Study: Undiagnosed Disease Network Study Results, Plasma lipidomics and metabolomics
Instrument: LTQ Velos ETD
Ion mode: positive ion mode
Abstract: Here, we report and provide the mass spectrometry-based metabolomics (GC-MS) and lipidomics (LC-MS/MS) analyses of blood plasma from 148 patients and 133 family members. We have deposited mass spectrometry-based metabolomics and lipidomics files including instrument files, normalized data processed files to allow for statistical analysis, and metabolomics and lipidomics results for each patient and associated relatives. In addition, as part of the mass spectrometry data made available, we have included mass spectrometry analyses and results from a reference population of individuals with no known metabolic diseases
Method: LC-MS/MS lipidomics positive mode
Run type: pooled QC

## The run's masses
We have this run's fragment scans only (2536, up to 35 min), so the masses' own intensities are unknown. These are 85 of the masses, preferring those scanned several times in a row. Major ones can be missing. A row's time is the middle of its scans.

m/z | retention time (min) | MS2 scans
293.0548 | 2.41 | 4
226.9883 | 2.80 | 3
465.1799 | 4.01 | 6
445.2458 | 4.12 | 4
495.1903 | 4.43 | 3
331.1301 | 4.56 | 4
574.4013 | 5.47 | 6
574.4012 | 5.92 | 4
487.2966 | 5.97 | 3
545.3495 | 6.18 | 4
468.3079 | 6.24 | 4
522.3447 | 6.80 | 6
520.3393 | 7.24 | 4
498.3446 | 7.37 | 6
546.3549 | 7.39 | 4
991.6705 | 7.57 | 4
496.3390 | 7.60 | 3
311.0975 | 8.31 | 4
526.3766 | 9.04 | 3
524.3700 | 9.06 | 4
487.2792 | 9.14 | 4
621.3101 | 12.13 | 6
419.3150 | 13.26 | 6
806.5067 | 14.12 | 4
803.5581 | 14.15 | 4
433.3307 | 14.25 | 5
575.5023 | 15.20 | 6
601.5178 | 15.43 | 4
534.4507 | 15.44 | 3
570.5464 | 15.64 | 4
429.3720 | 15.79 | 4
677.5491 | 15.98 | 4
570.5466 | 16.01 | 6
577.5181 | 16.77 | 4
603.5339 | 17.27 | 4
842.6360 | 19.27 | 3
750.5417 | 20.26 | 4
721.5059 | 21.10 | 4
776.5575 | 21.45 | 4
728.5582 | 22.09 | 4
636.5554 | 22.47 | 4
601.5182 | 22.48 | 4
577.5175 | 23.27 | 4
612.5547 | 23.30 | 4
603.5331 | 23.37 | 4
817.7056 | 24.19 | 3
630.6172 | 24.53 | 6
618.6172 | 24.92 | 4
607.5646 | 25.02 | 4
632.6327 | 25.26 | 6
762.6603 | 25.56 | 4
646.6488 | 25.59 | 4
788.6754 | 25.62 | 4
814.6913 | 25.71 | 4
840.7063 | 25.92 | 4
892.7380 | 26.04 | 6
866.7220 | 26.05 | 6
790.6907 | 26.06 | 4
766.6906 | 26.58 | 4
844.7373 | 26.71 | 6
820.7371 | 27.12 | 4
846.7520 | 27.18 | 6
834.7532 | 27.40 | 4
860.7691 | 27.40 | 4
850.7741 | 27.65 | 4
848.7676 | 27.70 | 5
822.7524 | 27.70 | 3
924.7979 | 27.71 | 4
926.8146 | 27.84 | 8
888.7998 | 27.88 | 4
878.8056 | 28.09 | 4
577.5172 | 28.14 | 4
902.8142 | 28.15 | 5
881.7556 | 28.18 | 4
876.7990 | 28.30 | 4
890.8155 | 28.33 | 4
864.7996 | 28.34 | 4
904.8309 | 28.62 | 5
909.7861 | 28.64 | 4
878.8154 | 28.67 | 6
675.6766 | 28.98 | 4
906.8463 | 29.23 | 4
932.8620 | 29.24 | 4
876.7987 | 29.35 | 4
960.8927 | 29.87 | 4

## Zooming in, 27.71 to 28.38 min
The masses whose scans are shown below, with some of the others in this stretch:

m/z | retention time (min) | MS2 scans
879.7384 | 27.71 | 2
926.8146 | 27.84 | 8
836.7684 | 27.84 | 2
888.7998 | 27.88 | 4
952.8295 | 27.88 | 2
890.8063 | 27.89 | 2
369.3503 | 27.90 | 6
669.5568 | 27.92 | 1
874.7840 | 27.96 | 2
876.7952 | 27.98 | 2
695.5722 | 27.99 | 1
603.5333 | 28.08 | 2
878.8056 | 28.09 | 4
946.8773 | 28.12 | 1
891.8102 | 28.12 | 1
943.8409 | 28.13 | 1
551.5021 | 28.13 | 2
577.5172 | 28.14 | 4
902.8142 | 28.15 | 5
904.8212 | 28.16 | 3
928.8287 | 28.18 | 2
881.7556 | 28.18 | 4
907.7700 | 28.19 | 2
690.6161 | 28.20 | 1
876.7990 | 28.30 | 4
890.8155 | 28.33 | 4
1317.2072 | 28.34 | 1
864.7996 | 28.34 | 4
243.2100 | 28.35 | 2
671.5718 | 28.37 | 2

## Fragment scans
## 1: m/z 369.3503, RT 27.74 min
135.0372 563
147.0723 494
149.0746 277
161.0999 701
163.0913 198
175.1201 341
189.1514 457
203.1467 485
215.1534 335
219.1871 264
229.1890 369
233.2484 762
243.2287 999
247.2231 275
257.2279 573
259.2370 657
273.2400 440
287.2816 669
Ion formula C27H45+; adduct and structure open. This scan alone may not settle the call. Some main peaks are unassigned, so the spectrum may be mixed.

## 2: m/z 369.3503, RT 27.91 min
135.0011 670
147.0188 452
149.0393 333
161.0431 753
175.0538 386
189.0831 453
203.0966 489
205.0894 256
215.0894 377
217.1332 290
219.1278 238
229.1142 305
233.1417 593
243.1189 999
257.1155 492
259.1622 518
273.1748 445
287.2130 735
Ion formula C27H45+; adduct and structure open. This scan alone may not settle the call. Some main peaks are unassigned, so the spectrum may be mixed.

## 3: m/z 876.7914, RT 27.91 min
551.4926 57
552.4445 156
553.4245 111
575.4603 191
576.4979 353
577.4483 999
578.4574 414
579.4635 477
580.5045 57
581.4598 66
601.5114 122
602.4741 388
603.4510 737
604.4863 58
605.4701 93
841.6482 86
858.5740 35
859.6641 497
Best ion formula, uncertain: C55H104NO6+. What was isolated is the M+2 isotope of that ion.

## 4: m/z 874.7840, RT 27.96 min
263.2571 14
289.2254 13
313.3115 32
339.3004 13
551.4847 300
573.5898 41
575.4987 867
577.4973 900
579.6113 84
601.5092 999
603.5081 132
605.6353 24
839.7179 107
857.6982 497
Ion formula C55H104NO6+; adduct and structure open. Some main peaks are unassigned, so the spectrum may be mixed.

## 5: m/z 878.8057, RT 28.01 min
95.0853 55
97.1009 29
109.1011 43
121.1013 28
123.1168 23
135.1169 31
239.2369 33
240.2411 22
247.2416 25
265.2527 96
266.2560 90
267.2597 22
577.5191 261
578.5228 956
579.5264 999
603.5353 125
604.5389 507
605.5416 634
Best ion formula, uncertain: C55H106NO6+. What was isolated is the M+2 isotope of that ion.

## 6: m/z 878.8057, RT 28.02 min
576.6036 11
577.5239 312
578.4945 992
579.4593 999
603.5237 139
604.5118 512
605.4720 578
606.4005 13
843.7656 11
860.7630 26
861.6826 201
Best ion formula, uncertain: C55H106NO6+. What was isolated is the M+2 isotope of that ion.

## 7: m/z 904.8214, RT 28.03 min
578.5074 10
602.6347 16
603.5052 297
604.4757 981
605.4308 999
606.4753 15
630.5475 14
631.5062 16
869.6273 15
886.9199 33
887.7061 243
Best ion formula, uncertain: C57H108NO6+. What was isolated is the M+2 isotope of that ion.

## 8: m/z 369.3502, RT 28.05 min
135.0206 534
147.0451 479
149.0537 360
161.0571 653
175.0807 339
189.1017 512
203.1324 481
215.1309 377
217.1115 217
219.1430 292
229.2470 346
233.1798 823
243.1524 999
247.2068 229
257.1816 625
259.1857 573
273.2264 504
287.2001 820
Ion formula C27H45+; adduct and structure open. This scan alone may not settle the call. Some main peaks are unassigned, so the spectrum may be mixed.

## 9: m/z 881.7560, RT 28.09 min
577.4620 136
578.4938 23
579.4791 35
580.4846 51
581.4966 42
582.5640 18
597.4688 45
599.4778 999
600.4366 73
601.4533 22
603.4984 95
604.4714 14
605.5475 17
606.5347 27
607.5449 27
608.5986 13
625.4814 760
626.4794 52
Best ion formula, uncertain: C55H102NaO6+. This scan alone may not settle the call.

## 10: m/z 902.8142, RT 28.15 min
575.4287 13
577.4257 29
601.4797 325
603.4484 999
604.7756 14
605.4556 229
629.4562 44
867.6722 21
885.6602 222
Best ion formula, uncertain: C57H108NO6+. Some main peaks are unassigned, so the spectrum may be mixed.

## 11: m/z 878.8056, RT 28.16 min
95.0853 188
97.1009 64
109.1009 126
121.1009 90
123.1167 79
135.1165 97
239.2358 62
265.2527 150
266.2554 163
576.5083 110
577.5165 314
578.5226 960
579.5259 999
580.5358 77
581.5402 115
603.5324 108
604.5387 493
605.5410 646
Best ion formula, uncertain: C55H106NO6+. What was isolated is the M+2 isotope of that ion.

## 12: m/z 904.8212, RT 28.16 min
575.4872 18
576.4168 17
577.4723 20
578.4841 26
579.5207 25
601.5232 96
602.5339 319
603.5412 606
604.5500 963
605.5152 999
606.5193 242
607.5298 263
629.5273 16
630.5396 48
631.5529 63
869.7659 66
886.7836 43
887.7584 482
Best ion formula, uncertain: C57H108NO6+. What was isolated is the M+2 isotope of that ion. Estimated probability 0.56.

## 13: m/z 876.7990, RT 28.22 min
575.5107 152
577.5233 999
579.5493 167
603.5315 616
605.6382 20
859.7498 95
Ion formula C55H106NO6+; adduct and structure open. This scan alone may not settle the call.

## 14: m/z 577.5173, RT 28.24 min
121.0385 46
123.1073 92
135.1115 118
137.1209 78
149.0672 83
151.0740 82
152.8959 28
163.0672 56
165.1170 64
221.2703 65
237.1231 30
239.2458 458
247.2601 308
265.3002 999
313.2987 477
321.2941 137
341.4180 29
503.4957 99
Ion formula C37H69O4+; adduct and structure open. This scan alone may not settle the call. Some main peaks are unassigned, so the spectrum may be mixed.

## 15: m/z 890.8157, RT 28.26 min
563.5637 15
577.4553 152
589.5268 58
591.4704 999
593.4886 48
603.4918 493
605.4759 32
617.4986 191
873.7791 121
Best ion formula, uncertain: C56H108NO6+. Some main peaks are unassigned, so the spectrum may be mixed.

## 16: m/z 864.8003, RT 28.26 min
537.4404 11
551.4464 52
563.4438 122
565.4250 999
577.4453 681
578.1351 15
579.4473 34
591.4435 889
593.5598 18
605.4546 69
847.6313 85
Best ion formula, uncertain: C54H106NO6+. This scan alone may not settle the call. Some main peaks are unassigned, so the spectrum may be mixed.

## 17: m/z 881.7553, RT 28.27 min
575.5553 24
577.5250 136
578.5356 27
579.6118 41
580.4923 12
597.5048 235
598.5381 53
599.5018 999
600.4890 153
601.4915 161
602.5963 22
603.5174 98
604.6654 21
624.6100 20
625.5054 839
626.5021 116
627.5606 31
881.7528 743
Ion formula C55H102NaO6+; adduct and structure open. This scan alone may not settle the call.

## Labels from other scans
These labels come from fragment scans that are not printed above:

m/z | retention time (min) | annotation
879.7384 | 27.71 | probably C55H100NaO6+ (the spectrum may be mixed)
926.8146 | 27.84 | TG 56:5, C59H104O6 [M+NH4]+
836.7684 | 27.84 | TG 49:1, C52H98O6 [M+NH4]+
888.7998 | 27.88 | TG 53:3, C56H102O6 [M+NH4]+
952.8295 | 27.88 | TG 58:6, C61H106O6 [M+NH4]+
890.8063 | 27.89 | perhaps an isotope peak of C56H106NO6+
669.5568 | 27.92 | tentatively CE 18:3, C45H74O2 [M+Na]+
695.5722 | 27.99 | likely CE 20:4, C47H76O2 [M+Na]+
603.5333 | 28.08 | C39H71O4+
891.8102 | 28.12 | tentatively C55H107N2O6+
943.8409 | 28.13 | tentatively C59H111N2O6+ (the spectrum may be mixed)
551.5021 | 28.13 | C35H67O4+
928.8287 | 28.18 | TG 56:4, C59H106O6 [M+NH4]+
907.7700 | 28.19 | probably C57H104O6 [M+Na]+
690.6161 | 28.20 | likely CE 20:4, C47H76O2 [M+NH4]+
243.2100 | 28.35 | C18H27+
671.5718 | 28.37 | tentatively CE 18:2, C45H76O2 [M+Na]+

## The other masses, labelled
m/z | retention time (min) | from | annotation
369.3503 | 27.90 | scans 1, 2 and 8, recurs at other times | probably C27H45+ (the spectrum may be mixed) (perhaps background, or a peak's tail)
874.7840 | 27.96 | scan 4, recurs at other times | probably C55H104NO6+ (the spectrum may be mixed) (perhaps background, or a peak's tail)
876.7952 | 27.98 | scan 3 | perhaps an isotope peak of C55H104NO6+
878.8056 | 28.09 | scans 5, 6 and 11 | perhaps an isotope peak of C55H106NO6+
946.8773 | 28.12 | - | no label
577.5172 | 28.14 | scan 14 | probably C37H69O4+ (the spectrum may be mixed)
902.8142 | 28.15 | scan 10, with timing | probably [M+NH4]+ of the molecule that gives 907.7700 (C57H104O6)
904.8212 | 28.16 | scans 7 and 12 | perhaps an isotope peak of C57H108NO6+
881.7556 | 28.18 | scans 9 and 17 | tentatively C55H102NaO6+
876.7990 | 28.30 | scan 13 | probably C55H106NO6+
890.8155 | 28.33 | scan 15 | tentatively C56H108NO6+ (the spectrum may be mixed)
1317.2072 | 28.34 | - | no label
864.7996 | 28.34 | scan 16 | tentatively C54H106NO6+ (the spectrum may be mixed)

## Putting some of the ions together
- At 28.19 min, 2 masses probably come from one molecule, C57H104O6: 907.7700 [M+Na]+ and 902.8142 [M+NH4]+.